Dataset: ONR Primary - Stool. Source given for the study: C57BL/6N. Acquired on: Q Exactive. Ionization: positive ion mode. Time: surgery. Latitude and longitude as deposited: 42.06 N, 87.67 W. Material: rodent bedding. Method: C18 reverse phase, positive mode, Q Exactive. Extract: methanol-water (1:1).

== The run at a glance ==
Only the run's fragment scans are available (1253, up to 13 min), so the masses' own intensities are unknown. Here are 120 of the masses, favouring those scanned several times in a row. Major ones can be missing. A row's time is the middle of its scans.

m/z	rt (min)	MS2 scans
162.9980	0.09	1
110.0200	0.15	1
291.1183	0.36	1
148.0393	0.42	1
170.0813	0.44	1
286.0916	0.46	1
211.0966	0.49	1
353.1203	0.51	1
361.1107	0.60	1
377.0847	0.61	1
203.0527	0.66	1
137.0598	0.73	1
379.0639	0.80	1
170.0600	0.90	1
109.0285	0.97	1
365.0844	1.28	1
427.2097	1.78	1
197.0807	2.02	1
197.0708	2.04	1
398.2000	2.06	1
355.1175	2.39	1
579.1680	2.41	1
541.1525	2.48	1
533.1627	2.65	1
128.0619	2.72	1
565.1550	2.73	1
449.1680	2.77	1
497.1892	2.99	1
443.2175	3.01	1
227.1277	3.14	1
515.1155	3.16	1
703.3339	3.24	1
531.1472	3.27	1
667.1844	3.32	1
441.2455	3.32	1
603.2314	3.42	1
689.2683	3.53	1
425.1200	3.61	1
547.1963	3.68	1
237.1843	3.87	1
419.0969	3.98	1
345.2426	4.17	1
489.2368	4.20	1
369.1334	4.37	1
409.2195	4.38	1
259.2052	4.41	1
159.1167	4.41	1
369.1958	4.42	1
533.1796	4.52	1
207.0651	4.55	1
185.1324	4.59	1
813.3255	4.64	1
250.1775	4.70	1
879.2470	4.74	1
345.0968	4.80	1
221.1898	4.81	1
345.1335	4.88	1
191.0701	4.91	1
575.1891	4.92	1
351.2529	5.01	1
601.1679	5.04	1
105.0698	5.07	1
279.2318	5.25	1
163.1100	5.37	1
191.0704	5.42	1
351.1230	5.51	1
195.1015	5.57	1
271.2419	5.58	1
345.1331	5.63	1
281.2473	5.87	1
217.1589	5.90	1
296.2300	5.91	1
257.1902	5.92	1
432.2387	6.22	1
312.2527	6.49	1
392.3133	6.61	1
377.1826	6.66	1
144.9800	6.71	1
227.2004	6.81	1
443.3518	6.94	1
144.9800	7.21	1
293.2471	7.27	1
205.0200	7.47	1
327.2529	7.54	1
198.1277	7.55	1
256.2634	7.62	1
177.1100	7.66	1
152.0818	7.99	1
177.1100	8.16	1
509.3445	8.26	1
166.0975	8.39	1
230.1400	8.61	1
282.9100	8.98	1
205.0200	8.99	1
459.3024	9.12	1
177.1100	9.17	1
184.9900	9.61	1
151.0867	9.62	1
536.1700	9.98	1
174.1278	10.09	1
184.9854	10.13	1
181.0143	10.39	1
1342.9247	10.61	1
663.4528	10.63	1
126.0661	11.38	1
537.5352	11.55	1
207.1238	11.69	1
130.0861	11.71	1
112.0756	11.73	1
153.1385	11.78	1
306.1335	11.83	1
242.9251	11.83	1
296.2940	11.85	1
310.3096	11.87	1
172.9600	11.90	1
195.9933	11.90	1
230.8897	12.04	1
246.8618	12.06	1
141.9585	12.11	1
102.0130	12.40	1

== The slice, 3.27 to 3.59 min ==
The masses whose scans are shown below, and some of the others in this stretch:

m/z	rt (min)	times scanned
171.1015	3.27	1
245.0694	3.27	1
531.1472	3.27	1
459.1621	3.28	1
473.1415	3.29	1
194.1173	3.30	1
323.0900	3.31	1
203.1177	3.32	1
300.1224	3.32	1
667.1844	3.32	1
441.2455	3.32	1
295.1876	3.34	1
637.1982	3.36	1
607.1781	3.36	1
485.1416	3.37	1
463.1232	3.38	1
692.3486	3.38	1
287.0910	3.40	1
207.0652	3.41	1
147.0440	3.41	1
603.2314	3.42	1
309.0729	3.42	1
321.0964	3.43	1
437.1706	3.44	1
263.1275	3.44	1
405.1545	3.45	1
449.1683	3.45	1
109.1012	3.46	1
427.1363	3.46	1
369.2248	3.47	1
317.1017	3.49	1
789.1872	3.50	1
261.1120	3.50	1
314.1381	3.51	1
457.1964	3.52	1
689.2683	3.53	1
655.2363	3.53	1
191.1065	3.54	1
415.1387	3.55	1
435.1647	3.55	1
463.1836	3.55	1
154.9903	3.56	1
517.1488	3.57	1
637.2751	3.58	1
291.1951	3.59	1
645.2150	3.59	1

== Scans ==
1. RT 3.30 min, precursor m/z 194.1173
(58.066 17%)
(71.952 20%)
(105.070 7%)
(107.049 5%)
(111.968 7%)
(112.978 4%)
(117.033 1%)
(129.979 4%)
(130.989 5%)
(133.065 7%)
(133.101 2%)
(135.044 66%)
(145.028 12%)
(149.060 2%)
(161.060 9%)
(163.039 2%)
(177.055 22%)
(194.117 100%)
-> Ion C11H16NO2+, likely [M]+ of C11H16NO2; structure open. (p = 0.77).
Fragment ions: 194.117: C11H16NO2+ (precursor); 135.044: C8H7O2+ (C3H9N lost); 133.065: C9H9O+ (C2H7NO lost); 107.049: C7H7O+ (C4H9NO lost); 105.070: C8H9+ (C3H7NO2 lost); 58.066: C3H8N+
Chance of each structure for C11H16NO2 [M]+: (4-carboxyphenyl)methyl-trimethylazanium, C[N+](C)(C)Cc1ccc(C(=O)O)cc1, p=0.48; (3-carboxyphenyl)methyl-trimethylazanium, C[N+](C)(C)Cc1cccc(C(=O)O)c1, p=0.03; other, p=0.49

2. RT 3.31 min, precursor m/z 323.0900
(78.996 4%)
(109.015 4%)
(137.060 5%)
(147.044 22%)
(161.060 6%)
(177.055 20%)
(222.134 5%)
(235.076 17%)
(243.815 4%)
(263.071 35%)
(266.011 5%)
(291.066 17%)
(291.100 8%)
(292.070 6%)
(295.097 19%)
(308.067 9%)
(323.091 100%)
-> Best ion formula, uncertain: C19H15O5+. (p = 0.80).
Fragment ions: 323.091: C19H15O5+ (precursor); 308.067: C18H12O5+•; 295.097: C18H15O4+ (CO lost); 291.066: C18H11O4+ (CH4O lost); 263.071: C17H11O3+ (C2H4O2 lost); 235.076: C16H11O2+ (C3H4O3 lost); 177.055: C10H9O3+; 161.060: C10H9O2+; 147.044: C9H7O2+; 137.060: C8H9O2+

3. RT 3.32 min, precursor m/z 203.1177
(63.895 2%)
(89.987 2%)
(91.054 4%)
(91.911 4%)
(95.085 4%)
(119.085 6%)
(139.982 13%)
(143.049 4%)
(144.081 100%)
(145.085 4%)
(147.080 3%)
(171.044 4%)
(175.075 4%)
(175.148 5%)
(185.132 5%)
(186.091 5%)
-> Ion C12H15N2O+, likely [M+H]+ of C12H14N2O; structure open. (p = 0.92).
Fragment ions: 186.091: C12H12NO+ (NH3 lost); 144.081: C10H10N+ (C2H5NO lost); 119.085: C9H11+ (C3H4N2O lost); 95.085: C7H11+
Chance of each structure for C12H14N2O [M+H]+: N-Acetyltryptamine, CC(=O)NCCc1c[nH]c2ccccc12, p=0.19; other, p=0.81

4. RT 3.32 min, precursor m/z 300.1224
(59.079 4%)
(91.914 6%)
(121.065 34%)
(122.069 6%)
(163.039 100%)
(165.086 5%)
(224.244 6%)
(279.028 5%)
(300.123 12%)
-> Ion formula C17H18NO4+; adduct and structure open. (p = 1.00).
Fragment ions: 300.123: C17H18NO4+ (precursor); 163.039: C9H7O3+; 121.065: C8H9O+

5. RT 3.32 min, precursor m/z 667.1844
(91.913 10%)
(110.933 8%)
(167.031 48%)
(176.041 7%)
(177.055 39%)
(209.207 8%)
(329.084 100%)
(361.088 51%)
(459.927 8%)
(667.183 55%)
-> Ion C28H36NaO17+, likely [M+Na]+ of C28H36O17; structure open. (p = 0.94).
Fragment ions: 667.183: C28H36NaO17+ (precursor); 361.088: C16H18NaO8+; 329.084: C12H18NaO9+; 177.055: C10H9O3+; 167.031: C6H8NaO4+

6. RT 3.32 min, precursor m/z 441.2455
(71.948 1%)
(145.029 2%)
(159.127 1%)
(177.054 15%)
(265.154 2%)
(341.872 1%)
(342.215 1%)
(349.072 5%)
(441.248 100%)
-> Best ion formula, uncertain: C21H38NaO8+. This scan alone may not settle the call. (p = 0.69).
Fragment ions: 441.248: C21H38NaO8+ (precursor); 177.054: C10H9O3+; 145.029: C9H5O2+

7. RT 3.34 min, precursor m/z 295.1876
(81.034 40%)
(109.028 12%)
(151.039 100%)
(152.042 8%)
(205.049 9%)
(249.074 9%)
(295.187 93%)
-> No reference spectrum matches. Ranked ion formulas (unconfirmed): C15H28NaO4+, score 0.09. Small ions: 81.034 C5H5O+.

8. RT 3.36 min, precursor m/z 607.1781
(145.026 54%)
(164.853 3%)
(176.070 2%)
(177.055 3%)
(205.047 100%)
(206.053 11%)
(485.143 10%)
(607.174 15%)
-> [M+Na]+ of C30H32O12; a weak lead is benzoylpaeoniflorin, CC12CC3(O)OC(O1)C1(COC(=O)c4ccccc4)C3CC21OC1OC(COC(=O)c2ccccc2)C(O)C(O)C1O or something close to it. (p = 0.66).
Fragment ions: 607.174: C30H32NaO12+ (precursor); 205.047: C9H10NaO4+; 145.026: C7H6NaO2+
Chance of each structure for C30H32O12 [M+Na]+: benzoylpaeoniflorin, CC12CC3(O)OC(O1)C1(COC(=O)c4ccccc4)C3CC21OC1OC(COC(=O)c2ccccc2)C(O)C(O)C1O, p=0.23; COC1OC2(C)CC(=O)C3CC2(OC2OC(OC(=O)c4ccccc4)C(O)C(O)C2O)C13COC(=O)c1ccccc1, p=0.13; COC12CC3(C)OC(O1)C1(COC(=O)c4ccccc4)C2CC31OC1OC(OC(=O)c2ccccc2)C(O)C(O)C1O, p=0.10; 2'-O-Benzoylpaeoniflorin, CC12CC3(O)OC(O1)C1(COC(=O)c4ccccc4)C3CC21OC1OC(CO)C(O)C(O)C1OC(=O)c1ccccc1, p=0.06; other, p=0.48

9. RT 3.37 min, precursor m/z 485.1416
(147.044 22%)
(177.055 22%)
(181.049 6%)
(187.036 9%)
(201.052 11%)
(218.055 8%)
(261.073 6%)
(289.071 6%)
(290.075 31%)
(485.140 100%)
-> Ion C23H26NaO10+, likely [M+Na]+ of C23H26O10; structure open. (p = 0.81).
Fragment ions: 485.140: C23H26NaO10+ (precursor); 289.071: C15H13O6+; 261.073: C12H14NaO5+; 218.055: C10H11NaO4+•; 201.052: C10H10NaO3+; 187.036: C9H8NaO3+; 181.049: C9H9O4+; 177.055: C10H9O3+; 147.044: C9H7O2+

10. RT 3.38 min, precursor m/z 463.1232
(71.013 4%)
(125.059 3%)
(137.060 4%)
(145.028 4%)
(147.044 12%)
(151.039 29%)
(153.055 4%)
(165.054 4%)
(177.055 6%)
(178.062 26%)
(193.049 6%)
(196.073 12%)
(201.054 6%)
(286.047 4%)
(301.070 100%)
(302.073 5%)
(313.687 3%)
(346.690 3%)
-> Ion formula C22H23O11+; adduct and structure open. (p = 1.00).
Fragment ions: 301.070: C16H13O6+; 201.054: C12H9O3+; 196.073: C10H12O4+•; 193.049: C10H9O4+; 178.062: C10H10O3+•; 177.055: C10H9O3+; 165.054: C9H9O3+; 151.039: C8H7O3+; 147.044: C9H7O2+; 137.060: C8H9O2+

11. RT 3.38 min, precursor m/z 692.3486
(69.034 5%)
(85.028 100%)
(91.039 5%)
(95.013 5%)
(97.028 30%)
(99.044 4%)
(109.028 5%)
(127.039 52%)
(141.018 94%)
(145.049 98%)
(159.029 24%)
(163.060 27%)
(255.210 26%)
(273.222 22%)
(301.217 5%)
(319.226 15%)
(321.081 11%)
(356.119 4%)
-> Ion C32H54NO15+, likely [M+NH4]+ of C32H50O15; structure open. (p = 0.93).
Fragment ions: 356.119: C12H22NO11+; 321.081: C12H17O10+; 319.226: C20H31O3+; 301.217: C20H29O2+; 273.222: C19H29O+; 255.210: C19H27+; 163.060: C6H11O5+; 159.029: C6H7O5+; 145.049: C6H9O4+; 141.018: C6H5O4+; 127.039: C6H7O3+; 109.028: C6H5O2+; 99.044: C5H7O2+; 97.028: C5H5O2+; 95.013: C5H3O2+; 91.039: C3H7O3+; 85.028: C4H5O2+; 69.034: C4H5O+

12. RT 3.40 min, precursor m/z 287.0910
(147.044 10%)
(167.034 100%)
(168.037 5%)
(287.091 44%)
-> [M+H]+ of C16H14O5; a weak lead is Sakuranetin, COc1cc(O)c2c(c1)OC(c1ccc(O)cc1)CC2=O or something close to it. (p = 0.61).
Fragment ions: 287.091: C16H15O5+ (precursor); 167.034: C8H7O4+; 147.044: C9H7O2+
Chance of each structure for C16H14O5 [M+H]+: Sakuranetin, COc1cc(O)c2c(c1)OC(c1ccc(O)cc1)CC2=O, p=0.34; Helichrysetin, COc1cc(O)cc(O)c1C(=O)C=Cc1ccc(O)cc1, p=0.09; COc1cc(O)cc2c1C(=O)CC(c1ccc(O)cc1)O2, p=0.07; Poriol, Cc1c(O)cc2c(c1O)C(=O)CC(c1ccc(O)cc1)O2, p=0.05; other, p=0.45

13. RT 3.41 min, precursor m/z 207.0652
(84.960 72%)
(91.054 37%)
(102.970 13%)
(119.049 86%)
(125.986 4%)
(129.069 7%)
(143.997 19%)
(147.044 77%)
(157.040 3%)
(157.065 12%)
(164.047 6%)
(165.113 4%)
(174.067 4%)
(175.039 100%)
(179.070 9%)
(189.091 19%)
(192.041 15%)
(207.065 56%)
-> Ion formula C11H11O4+; adduct and structure open. (p = 1.00).
Fragment ions: 207.065: C11H11O4+ (precursor); 192.041: C10H8O4+•; 179.070: C10H11O3+ (CO lost); 175.039: C10H7O3+ (CH4O lost); 147.044: C9H7O2+ (C2H4O2 lost); 129.069: C10H9+ (CH2O4 lost); 119.049: C8H7O+ (C3H4O3 lost); 91.054: C7H7+

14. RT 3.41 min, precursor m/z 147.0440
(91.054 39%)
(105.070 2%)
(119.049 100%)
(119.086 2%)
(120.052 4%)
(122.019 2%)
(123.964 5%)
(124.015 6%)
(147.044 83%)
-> Ion formula C9H7O2+; adduct and structure open. Possibly formed in the source. (p = 1.00).
Fragment ions: 147.044: C9H7O2+ (precursor); 119.049: C8H7O+ (CO lost); 91.054: C7H7+ (C2O2 lost)

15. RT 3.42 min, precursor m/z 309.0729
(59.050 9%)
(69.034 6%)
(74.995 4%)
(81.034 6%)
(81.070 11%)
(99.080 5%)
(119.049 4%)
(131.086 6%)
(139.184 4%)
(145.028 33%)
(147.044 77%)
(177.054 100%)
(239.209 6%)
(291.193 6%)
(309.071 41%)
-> Comes out with scan 12, and the two masses fit one molecule, C16H14O5, as [M+H]+ there and [M+Na]+ here. [M+Na]+ of C16H14O5; a weak lead is Sakuranetin, COc1cc(O)c2c(c1)OC(c1ccc(O)cc1)CC2=O or something close to it. This ion alone may not settle the call. (p = 0.57).
Fragment ions: 309.071: C16H14NaO5+ (precursor); 177.054: C10H9O3+; 147.044: C9H7O2+; 145.028: C9H5O2+; 131.086: C10H11+; 119.049: C8H7O+; 81.070: C6H9+; 81.034: C5H5O+; 69.034: C4H5O+; 59.050: C3H7O+

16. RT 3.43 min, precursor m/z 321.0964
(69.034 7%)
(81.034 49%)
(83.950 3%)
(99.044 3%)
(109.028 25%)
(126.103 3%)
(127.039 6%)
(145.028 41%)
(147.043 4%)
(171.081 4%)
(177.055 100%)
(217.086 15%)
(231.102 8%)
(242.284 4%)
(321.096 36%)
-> Ion formula C16H17O7+; adduct and structure open. (p = 0.94). Class: Cinnamic acids and derivatives.
Fragment ions: 321.096: C16H17O7+ (precursor); 231.102: C14H15O3+ (C2H2O4 lost); 217.086: C13H13O3+; 177.055: C10H9O3+; 171.081: C12H11O+; 145.028: C9H5O2+; 127.039: C6H7O3+; 109.028: C6H5O2+; 81.034: C5H5O+; 69.034: C4H5O+

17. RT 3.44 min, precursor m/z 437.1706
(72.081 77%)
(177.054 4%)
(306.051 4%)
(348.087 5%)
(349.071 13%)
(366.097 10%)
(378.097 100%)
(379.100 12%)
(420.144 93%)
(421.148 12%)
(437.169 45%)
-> Best ion formula, uncertain: C24H25N2O6+. (p = 0.88).
Fragment ions: 437.169: C24H25N2O6+ (precursor); 420.144: C24H22NO6+ (NH3 lost); 378.097: C21H16NO6+ (C3H9N lost); 366.097: C20H16NO6+ (C4H9N lost); 349.071: C20H13O6+ (C4H12N2 lost); 348.087: C20H14NO5+ (C4H11NO lost); 72.081: C4H10N+

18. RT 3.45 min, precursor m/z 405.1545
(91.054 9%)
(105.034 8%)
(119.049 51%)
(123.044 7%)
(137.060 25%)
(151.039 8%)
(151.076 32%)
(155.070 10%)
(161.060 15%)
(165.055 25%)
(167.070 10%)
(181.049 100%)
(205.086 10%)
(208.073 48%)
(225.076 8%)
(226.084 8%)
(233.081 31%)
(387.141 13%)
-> Ion C21H25O8+, likely [M+H]+ of C21H24O8; structure open. (p = 0.87).
Fragment ions: 233.081: C13H13O4+; 225.076: C11H13O5+; 208.073: C11H12O4+•; 205.086: C12H13O3+; 181.049: C9H9O4+; 167.070: C9H11O3+; 165.055: C9H9O3+; 161.060: C10H9O2+; 155.070: C8H11O3+; 151.076: C9H11O2+; 151.039: C8H7O3+; 137.060: C8H9O2+; 123.044: C7H7O2+; 119.049: C8H7O+; 105.034: C7H5O+; 91.054: C7H7+
Chance of each structure for C21H24O8 [M+H]+: COc1cc(C=CCO)ccc1OC(CO)C(=O)c1cc(OC)c(O)c(OC)c1 (in silico), p=0.14; other, p=0.86

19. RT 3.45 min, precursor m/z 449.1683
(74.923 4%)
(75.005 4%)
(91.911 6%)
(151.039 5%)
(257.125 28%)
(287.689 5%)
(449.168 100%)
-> Ion C23H26N2NaO6+, likely [M+Na]+ of C23H26N2O6; structure open. This ion alone may not settle the call. (p = 0.92).
Fragment ions: 449.168: C23H26N2NaO6+ (precursor); 257.125: C13H18N2NaO2+; 151.039: C8H7O3+

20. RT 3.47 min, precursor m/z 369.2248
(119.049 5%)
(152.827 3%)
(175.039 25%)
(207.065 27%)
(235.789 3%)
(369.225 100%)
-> Best ion formula, uncertain: C18H34NaO6+. This ion alone may not settle the call.

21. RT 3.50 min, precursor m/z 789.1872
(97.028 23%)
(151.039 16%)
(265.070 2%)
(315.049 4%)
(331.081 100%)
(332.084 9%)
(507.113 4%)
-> Ion C36H37O20+, likely [M+H]+ of C36H36O20; structure open. (p = 0.76).
Fragment ions: 507.113: C23H23O13+; 331.081: C17H15O7+; 315.049: C16H11O7+; 151.039: C8H7O3+; 97.028: C5H5O2+

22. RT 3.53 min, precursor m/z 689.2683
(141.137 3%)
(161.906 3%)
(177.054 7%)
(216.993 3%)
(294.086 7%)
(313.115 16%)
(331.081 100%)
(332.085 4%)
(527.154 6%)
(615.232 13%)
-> Best ion formula, uncertain: C35H42N2NaO11+. This ion alone may not settle the call. (p = 0.67).
Fragment ions: 331.081: C17H15O7+; 313.115: C15H18N2NaO4+; 177.054: C10H9O3+

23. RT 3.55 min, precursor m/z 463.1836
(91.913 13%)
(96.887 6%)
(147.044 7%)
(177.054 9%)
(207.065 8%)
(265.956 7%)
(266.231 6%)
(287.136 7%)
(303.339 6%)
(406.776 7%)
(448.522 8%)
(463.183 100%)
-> Ion formula C24H28N2NaO6+; adduct and structure open. This ion alone may not settle the call.

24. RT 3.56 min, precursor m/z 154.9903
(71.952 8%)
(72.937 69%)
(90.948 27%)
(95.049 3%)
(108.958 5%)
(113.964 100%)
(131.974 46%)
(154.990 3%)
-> Reads as inorganic or metal-containing ion. (p = 0.80)

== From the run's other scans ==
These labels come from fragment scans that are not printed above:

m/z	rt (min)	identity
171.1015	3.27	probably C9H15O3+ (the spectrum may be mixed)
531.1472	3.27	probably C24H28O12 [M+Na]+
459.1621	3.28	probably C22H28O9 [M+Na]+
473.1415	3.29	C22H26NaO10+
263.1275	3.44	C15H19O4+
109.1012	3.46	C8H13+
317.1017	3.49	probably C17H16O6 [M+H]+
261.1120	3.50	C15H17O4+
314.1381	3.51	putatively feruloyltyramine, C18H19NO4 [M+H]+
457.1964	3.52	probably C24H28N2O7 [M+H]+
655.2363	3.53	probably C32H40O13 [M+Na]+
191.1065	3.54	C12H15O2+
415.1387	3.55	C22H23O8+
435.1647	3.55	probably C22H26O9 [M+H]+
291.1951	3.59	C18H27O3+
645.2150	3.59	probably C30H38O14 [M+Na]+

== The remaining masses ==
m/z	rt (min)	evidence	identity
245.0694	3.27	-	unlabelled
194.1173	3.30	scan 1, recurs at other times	probably C11H16NO2 [M]+ (perhaps background, or a peak's tail)
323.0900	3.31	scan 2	tentatively C19H15O5+
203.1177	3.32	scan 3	probably C12H14N2O [M+H]+
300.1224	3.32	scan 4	C17H18NO4+
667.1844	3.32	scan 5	probably C28H36O17 [M+Na]+
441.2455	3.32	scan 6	tentatively C21H38NaO8+
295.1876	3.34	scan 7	unlabelled
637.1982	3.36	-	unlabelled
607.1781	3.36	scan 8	tentatively benzoylpaeoniflorin or an isomer, C30H32O12 [M+Na]+
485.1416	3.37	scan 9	probably C23H26O10 [M+Na]+
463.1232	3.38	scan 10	C22H23O11+
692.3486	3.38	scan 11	probably C32H50O15 [M+NH4]+
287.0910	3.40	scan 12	tentatively Sakuranetin or an isomer, C16H14O5 [M+H]+
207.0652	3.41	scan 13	C11H11O4+
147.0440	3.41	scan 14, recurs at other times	C9H7O2+ (perhaps background, or a peak's tail)
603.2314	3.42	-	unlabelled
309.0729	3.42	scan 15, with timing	probably [M+Na]+ of the molecule that gives 287.0910 (tentatively Sakuranetin or an isomer)
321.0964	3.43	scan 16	C16H17O7+
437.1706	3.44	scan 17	tentatively C24H25N2O6+
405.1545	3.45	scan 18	probably C21H24O8 [M+H]+
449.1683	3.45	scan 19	probably C23H26N2O6 [M+Na]+
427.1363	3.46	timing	probably [M+Na]+ of the molecule that gives 405.1545 (C21H24O8)
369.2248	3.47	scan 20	tentatively C18H34NaO6+
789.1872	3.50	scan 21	probably C36H36O20 [M+H]+
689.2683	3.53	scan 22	tentatively C35H42N2NaO11+
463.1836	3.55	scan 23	probably C24H28N2NaO6+
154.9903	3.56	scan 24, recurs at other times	probably an inorganic or metal-containing ion (perhaps background, or a peak's tail)
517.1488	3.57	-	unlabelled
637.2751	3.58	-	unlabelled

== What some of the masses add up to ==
- At 3.40 min, 2 masses probably come from one molecule, tentatively Sakuranetin or an isomer (C16H14O5): 287.0910 [M+H]+ and 309.0729 [M+Na]+.
- At 3.45 min, 2 masses probably come from one molecule, C21H24O8: 405.1545 [M+H]+ and 427.1363 [M+Na]+.